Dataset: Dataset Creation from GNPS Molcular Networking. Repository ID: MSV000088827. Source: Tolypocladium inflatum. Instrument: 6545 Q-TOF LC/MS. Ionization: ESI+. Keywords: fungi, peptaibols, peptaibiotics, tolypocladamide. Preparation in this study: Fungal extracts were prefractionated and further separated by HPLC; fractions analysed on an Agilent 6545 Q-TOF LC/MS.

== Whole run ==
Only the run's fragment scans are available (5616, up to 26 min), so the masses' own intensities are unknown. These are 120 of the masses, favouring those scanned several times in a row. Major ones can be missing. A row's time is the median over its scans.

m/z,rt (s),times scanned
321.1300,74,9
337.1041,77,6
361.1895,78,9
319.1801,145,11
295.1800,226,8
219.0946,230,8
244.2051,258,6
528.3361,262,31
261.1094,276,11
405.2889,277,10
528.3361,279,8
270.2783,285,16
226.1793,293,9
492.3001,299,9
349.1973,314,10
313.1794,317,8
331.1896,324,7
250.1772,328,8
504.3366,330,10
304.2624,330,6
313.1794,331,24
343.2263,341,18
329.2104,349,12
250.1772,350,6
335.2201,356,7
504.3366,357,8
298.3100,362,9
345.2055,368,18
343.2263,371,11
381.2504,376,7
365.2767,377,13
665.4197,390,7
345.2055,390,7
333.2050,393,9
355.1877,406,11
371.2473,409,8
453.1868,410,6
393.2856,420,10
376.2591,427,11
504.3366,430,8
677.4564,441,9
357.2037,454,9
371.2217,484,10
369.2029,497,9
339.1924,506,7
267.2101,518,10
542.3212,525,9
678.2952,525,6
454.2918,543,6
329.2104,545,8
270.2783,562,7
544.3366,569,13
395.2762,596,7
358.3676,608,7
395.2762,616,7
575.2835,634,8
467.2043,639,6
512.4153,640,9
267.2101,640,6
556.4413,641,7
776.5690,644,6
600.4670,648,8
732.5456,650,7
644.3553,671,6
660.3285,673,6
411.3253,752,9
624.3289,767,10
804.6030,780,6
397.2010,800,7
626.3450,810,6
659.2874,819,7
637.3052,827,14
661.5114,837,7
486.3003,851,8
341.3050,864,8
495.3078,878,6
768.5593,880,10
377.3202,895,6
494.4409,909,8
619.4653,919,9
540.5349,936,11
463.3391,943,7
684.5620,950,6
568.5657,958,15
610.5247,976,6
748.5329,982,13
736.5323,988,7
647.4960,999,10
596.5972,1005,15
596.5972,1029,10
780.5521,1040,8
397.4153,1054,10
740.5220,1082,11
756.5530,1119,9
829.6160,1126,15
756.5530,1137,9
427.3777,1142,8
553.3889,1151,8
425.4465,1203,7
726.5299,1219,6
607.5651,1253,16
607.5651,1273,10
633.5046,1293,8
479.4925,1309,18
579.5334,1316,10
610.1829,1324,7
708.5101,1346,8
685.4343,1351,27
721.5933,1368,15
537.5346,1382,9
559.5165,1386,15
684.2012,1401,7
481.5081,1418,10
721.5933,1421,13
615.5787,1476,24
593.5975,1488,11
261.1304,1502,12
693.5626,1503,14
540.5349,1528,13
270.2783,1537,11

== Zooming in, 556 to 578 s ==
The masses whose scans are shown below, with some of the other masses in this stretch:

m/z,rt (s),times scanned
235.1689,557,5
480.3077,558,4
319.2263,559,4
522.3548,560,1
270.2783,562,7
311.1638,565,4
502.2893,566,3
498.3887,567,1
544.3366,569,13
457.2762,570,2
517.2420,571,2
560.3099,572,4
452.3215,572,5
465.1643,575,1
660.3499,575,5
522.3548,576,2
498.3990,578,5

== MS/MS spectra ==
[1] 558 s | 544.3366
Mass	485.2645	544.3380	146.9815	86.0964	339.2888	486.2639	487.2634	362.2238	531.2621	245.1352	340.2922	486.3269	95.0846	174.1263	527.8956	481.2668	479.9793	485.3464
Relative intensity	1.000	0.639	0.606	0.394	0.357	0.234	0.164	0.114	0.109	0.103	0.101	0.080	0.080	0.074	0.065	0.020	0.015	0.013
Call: Ion C26H52NNaO7P+, likely [M+Na]+ of C26H52NO7P; structure open. Class: Glycerophospholipids.
Peaks: 86.0964 C5H12N+ | 95.0846 C7H11+ | 146.9815 C2H5NaO4P+ | 339.2888 C21H39O3+ | 485.2645 C23H43NaO7P+ loss of C3H9N | 544.3380 precursor

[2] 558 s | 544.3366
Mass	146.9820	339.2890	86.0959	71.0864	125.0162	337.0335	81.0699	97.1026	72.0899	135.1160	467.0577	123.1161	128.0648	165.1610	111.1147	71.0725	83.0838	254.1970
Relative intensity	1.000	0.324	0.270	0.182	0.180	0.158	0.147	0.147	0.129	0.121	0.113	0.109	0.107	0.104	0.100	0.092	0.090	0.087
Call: A weak lead: LPC 18:1 or its isomer PC O-18:1, C26H52NO7P, [M+Na]+.
Peaks: 71.0864 C5H11+ | 81.0699 C6H9+ | 86.0959 C5H12N+ | 123.1161 C9H15+ | 135.1160 C10H15+ | 146.9820 C2H5NaO4P+ | 339.2890 C21H39O3+

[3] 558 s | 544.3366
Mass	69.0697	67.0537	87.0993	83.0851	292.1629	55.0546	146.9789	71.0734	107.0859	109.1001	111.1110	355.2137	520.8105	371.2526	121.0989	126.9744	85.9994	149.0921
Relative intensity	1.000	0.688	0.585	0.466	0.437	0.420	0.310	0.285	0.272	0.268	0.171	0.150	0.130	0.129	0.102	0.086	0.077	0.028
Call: Ion C26H52NNaO7P+, likely [M+Na]+ of C26H52NO7P; structure open. This scan alone may not settle the call.
Peaks: 55.0546 C4H7+ | 67.0537 C5H7+ | 69.0697 C5H9+ | 83.0851 C6H11+ | 107.0859 C8H11+ | 109.1001 C8H13+

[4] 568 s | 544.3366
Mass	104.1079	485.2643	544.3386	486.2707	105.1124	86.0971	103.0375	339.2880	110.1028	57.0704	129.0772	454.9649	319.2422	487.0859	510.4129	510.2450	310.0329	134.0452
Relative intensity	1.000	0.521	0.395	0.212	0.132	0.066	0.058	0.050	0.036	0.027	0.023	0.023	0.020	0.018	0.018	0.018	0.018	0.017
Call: A weak lead: LPC 18:1, C26H52NO7P, [M+Na]+. This scan alone may not settle the call.
Peaks: 86.0971 C5H12N+ | 104.1079 C5H14NO+ | 339.2880 C21H39O3+ | 485.2643 C23H43NaO7P+ loss of C3H9N | 544.3386 precursor

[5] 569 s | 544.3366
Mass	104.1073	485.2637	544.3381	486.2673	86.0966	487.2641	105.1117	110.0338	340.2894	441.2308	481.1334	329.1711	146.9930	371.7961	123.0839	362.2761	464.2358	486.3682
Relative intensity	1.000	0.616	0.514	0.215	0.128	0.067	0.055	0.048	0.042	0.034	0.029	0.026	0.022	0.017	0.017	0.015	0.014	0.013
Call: Ion C26H52NNaO7P+, likely [M+Na]+ of C26H52NO7P; structure open. Class: Glycerophospholipids.
Peaks: 86.0966 C5H12N+ | 104.1073 C5H14NO+ | 485.2637 C23H43NaO7P+ loss of C3H9N | 544.3381 precursor

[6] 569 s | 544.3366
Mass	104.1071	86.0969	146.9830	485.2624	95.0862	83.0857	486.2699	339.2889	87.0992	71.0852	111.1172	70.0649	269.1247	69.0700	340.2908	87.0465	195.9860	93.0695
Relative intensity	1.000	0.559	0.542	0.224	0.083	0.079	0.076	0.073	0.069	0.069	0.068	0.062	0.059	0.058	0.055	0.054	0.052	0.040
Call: Ion C26H52NNaO7P+, likely [M+Na]+ of C26H52NO7P; structure open. Class: Glycerophospholipids.
Peaks: 69.0700 C5H9+ | 70.0649 C4H8N+ | 71.0852 C5H11+ | 83.0857 C6H11+ | 86.0969 C5H12N+ | 95.0862 C7H11+ | 104.1071 C5H14NO+ | 111.1172 C8H15+ | 339.2889 C21H39O3+ | 485.2624 C23H43NaO7P+ loss of C3H9N

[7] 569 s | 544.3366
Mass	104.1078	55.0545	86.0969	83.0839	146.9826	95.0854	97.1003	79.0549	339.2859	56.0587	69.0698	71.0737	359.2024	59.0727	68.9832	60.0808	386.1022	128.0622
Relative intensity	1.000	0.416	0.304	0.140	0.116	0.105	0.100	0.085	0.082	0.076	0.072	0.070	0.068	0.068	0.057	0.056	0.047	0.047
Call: Probably LPC 18:1, C26H52NO7P, as [M+Na]+.
Peaks: 55.0545 C4H7+ | 60.0808 C3H10N+ | 69.0698 C5H9+ | 79.0549 C6H7+ | 86.0969 C5H12N+ | 95.0854 C7H11+ | 97.1003 C7H13+ | 104.1078 C5H14NO+ | 146.9826 C2H5NaO4P+ | 339.2859 C19H40NaO3+

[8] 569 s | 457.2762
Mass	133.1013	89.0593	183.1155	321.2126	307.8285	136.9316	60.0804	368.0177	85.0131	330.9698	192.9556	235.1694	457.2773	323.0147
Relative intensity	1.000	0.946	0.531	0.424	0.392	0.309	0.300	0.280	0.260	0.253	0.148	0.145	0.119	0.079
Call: The ion is C22H42NaO8+. This ion alone may not settle the call.

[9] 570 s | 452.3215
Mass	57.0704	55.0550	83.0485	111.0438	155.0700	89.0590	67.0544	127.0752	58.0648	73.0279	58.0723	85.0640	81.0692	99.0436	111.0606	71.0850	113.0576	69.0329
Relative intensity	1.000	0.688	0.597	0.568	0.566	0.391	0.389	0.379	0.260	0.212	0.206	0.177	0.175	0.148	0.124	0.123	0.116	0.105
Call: The ion is C22H46NO8+.
Peaks: 55.0550 C4H7+ | 57.0704 C4H9+ | 67.0544 C5H7+ | 69.0329 C4H5O+ | 71.0850 C5H11+ | 73.0279 C3H5O2+ | 81.0692 C6H9+ | 83.0485 C5H7O+ | 85.0640 C5H9O+ | 89.0590 C4H9O2+ | 99.0436 C5H7O2+ | 111.0438 C6H7O2+ | 127.0752 C7H11O2+ | 155.0700 C8H11O3+

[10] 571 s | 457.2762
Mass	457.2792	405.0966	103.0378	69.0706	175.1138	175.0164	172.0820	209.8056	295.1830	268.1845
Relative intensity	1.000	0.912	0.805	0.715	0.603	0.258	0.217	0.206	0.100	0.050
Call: The ion is C22H42NaO8+. This ion alone may not settle the call.

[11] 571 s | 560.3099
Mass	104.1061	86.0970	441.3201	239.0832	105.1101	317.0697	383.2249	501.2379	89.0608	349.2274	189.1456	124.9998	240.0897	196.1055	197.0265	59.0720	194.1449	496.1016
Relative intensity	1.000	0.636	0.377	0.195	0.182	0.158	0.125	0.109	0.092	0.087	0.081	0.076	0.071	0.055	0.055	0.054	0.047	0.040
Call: Comes out with scan 7, and together they fit one molecule, C26H52NO7P, as [M+Na]+ there and [M+K]+ here. Probably LPC 18:1, C26H52NO7P, as [M+K]+.
Peaks: 86.0970 C5H12N+ | 104.1061 C5H14NO+ | 501.2379 C23H43KO7P+ loss of C3H9N

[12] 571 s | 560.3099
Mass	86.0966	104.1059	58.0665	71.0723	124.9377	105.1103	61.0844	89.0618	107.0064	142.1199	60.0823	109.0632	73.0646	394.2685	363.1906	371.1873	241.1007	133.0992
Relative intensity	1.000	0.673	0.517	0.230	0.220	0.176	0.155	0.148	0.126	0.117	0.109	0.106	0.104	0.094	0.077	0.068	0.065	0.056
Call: Comes out with scan 7, and together they fit one molecule, C26H52NO7P, as [M+Na]+ there and [M+K]+ here. Probably LPC 18:1, C26H52NO7P, as [M+K]+. This scan alone may not settle the call.
Peaks: 73.0646 C4H9O+ | 86.0966 C5H12N+ | 104.1059 C5H14NO+

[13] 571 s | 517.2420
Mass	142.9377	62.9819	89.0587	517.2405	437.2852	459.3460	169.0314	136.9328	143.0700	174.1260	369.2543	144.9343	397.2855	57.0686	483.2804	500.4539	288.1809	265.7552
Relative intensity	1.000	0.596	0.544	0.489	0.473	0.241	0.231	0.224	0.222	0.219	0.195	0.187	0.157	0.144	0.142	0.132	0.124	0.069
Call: Losses from the precursor: SO3 to 437.2852. Fragments with one fitting formula: 143.0700 C7H11O3+.

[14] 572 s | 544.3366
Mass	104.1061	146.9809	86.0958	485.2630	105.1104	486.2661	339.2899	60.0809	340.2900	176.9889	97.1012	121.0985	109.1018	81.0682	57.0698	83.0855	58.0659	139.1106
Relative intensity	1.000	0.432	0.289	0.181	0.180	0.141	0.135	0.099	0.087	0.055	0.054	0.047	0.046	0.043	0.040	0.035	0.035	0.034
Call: Ion C26H52NNaO7P+, likely [M+Na]+ of C26H52NO7P; structure open. Class: Glycerophospholipids.
Peaks: 57.0698 C4H9+ | 60.0809 C3H10N+ | 86.0958 C5H12N+ | 97.1012 C7H13+ | 104.1061 C5H14NO+ | 109.1018 C8H13+ | 146.9809 C2H5NaO4P+ | 339.2899 C21H39O3+ | 485.2630 C23H43NaO7P+ loss of C3H9N

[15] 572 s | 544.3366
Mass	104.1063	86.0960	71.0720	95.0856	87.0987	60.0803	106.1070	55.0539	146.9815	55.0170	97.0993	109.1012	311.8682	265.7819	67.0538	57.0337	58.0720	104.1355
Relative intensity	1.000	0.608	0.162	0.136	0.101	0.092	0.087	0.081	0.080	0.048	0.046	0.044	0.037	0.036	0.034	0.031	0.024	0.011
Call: A weak lead: LPC 18:1, C26H52NO7P, [M+Na]+.
Peaks: 55.0170 C3H3O+ | 55.0539 C4H7+ | 60.0803 C3H10N+ | 86.0960 C5H12N+ | 95.0856 C7H11+ | 104.1063 C5H14NO+ | 109.1012 C8H13+ | 146.9815 C2H5NaO4P+

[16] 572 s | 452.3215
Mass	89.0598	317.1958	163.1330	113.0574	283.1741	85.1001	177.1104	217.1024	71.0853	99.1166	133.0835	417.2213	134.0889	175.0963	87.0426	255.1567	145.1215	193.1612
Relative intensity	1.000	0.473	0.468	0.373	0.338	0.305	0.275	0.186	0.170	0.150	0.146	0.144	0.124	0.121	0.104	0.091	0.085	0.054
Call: Tentatively Bis[2-(2-butoxyethoxy)ethyl] hexandioate, CCCCOCCOCCOC(=O)CCCCC(=O)OCCOCCOCCCC (C22H42O8, [M+NH4]+). This scan alone may not settle the call.
Structure candidates for C22H42O8 [M+NH4]+, most likely first: Bis[2-(2-butoxyethoxy)ethyl] hexandioate, CCCCOCCOCCOC(=O)CCCCC(=O)OCCOCCOCCCC: 52% | bis[2-[2-(2-methylpropoxy)ethoxy]ethyl] hexanedioate, CC(C)COCCOCCOC(=O)CCCCC(=O)OCCOCCOCC(C)C: 4% | none of these: 44%
Peaks: 71.0853 C5H11+ | 89.0598 C4H9O2+ | 99.1166 C7H15+ | 145.1215 C8H17O2+ | 163.1330 C8H19O3+ | 175.0963 C8H15O4+ | 283.1741 C12H27O7+ loss of C10H19NO

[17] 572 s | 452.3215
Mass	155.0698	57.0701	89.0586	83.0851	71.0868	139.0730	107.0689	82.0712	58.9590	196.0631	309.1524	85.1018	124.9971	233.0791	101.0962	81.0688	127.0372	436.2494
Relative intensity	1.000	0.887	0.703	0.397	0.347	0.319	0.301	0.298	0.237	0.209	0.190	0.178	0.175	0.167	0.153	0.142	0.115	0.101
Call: Tentatively Bis[2-(2-butoxyethoxy)ethyl] hexandioate, CCCCOCCOCCOC(=O)CCCCC(=O)OCCOCCOCCCC (C22H42O8, [M+NH4]+).

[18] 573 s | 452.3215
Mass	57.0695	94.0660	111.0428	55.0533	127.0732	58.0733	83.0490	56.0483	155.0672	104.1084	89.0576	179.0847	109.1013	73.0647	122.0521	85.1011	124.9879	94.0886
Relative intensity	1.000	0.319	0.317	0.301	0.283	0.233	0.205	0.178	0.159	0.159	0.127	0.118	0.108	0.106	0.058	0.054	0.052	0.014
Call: Tentatively Bis[2-(2-butoxyethoxy)ethyl] hexandioate, CCCCOCCOCCOC(=O)CCCCC(=O)OCCOCCOCCCC (C22H42O8, [M+NH4]+).
Structure candidates for C22H42O8 [M+NH4]+, most likely first: Bis[2-(2-butoxyethoxy)ethyl] hexandioate, CCCCOCCOCCOC(=O)CCCCC(=O)OCCOCCOCCCC: 57% | CCCCCCCCCCCC(=O)OCC(O)C1OCC(OCCO)C1OCCO: 13% | none of these: 30%
Peaks: 55.0533 C4H7+ | 57.0695 C4H9+ | 73.0647 C4H9O+ | 83.0490 C5H7O+ | 85.1011 C6H13+ | 109.1013 C8H13+ | 179.0847 C14H11+

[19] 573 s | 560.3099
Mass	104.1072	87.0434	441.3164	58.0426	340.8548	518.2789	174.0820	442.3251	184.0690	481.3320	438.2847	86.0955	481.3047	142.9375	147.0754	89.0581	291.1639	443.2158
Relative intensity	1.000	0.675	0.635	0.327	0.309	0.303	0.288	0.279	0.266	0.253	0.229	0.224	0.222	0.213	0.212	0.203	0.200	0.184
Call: Comes out with scan 7, and together they fit one molecule, C26H52NO7P, as [M+Na]+ there and [M+K]+ here. That would make the ion C26H52KNO7P+.

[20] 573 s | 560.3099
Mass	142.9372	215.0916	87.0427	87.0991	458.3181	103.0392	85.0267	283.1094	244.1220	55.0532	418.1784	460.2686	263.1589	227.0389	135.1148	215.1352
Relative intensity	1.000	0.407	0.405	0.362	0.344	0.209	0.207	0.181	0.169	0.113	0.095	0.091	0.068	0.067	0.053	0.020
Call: Elutes with scan 7, and together they fit one molecule, C26H52NO7P, as [M+Na]+ there and [M+K]+ here. The ion is then C26H52KNO7P+.

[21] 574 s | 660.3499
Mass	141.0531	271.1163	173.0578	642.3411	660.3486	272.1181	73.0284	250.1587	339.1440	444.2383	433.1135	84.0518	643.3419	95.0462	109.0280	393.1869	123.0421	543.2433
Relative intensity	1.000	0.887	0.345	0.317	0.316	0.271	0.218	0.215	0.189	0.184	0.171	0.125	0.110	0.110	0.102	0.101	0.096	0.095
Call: Level 4: C38H44F3N5O2 | [M+H]+.
Peaks: 73.0284 C3H5O2+ | 109.0280 C6H5O2+ | 123.0421 C5H6F3+ | 141.0531 C5H7N3O2+• | 173.0578 C9H8F3+ | 250.1587 C18H20N+ | 271.1163 C12H14F3N4+ | 339.1440 C18H20F3NO2+• | 393.1869 C23H23F2N4+ | 433.1135 C23H14F3N5O+• | 444.2383 C26H30N5O2+ | 642.3411 C38H43F3N5O+ loss of H2O | 660.3486 precursor

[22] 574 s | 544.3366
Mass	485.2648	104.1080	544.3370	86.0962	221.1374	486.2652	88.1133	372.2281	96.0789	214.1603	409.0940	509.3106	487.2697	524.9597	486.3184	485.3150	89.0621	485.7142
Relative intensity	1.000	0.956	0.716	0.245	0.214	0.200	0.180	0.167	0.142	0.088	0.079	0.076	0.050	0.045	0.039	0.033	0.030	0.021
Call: The ion is C26H52NNaO7P+. This scan alone may not settle the call.

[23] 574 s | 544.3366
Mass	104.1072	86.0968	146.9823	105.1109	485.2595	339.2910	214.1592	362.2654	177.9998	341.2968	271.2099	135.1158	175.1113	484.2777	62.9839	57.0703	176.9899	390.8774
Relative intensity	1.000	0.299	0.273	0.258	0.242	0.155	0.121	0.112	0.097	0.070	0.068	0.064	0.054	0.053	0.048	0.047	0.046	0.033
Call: Ion C26H52NNaO7P+, likely [M+Na]+ of C26H52NO7P; structure open. Class: Glycerophospholipids.
Peaks: 57.0703 C4H9+ | 62.9839 C2NaO+ | 86.0968 C5H12N+ | 104.1072 C5H14NO+ | 135.1158 C10H15+ | 146.9823 C2H5NaO4P+ | 175.1113 C12H15O+ | 214.1592 C15H20N+ | 339.2910 C24H37N+• | 362.2654 C20H37NNaO3+ loss of C6H15O4P

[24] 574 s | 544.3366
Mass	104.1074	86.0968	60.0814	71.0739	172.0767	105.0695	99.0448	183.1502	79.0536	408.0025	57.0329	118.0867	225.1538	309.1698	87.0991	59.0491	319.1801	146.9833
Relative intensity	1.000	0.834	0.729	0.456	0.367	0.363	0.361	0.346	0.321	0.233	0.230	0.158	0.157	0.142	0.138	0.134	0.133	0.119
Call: A weak lead: LPC 18:1, C26H52NO7P, [M+Na]+. This scan alone may not settle the call.
Peaks: 57.0329 C3H5O+ | 59.0491 C3H7O+ | 60.0814 C3H10N+ | 79.0536 C6H7+ | 86.0968 C5H12N+ | 99.0448 C5H7O2+ | 104.1074 C5H14NO+ | 105.0695 C8H9+ | 118.0867 C5H12NO2+ | 146.9833 C4H4O4P+

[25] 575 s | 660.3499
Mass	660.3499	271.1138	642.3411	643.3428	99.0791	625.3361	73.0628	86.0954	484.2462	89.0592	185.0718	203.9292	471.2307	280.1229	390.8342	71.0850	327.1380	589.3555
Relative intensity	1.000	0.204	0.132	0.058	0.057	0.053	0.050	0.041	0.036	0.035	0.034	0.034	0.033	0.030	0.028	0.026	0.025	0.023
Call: Fragments with one fitting formula: 89.0592 C4H9O2+, 71.0850 C5H11+.

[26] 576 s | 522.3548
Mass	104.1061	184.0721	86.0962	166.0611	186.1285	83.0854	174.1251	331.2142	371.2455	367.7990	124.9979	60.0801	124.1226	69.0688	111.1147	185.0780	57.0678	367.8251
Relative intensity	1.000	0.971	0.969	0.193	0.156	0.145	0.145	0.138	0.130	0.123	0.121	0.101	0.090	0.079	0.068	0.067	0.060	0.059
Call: Fragments are those of a lysophosphatidylcholine. Mass fits LPC 18:1, C26H52NO7P, as [M+H]+.
Peaks: 60.0801 C3H10N+ | 83.0854 C6H11+ | 86.0962 C5H12N+ | 104.1061 C5H14NO+ | 184.0721 C5H15NO4P+

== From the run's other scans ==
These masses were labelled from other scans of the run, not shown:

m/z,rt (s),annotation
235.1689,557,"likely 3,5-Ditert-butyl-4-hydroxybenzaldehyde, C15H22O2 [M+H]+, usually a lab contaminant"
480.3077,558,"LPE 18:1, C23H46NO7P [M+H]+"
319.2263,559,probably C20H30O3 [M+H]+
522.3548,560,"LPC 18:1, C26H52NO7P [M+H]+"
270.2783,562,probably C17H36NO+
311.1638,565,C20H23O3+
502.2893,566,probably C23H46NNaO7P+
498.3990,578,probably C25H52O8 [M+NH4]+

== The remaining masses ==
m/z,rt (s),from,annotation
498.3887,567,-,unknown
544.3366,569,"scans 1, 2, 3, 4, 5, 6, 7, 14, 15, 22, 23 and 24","likely LPC 18:1, C26H52NO7P [M+Na]+"
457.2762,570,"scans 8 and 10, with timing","probably [M+Na]+ of the molecule that gives 452.3215 (tentatively Bis[2-(2-butoxyethoxy)ethyl] hexandioate), usually a lab contaminant"
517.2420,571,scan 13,unknown
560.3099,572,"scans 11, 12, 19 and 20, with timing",probably [M+K]+ of the molecule that gives 522.3548 (LPC 18:1)
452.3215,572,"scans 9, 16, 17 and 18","tentatively Bis[2-(2-butoxyethoxy)ethyl] hexandioate, C22H42O8 [M+NH4]+, usually a lab contaminant"
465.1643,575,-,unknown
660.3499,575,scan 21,probably C38H44F3N5O2 [M+H]+
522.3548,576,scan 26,"LPC 18:1, C26H52NO7P [M+H]+"

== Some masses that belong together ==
- At 572 s, 2 masses probably come from one molecule, tentatively Bis[2-(2-butoxyethoxy)ethyl] hexandioate (C22H42O8), usually a lab contaminant: 452.3215 [M+NH4]+ and 457.2762 [M+Na]+.
- At 576 s, 2 masses probably come from one molecule, LPC 18:1 (C26H52NO7P): 522.3548 [M+H]+ and 560.3099 [M+K]+.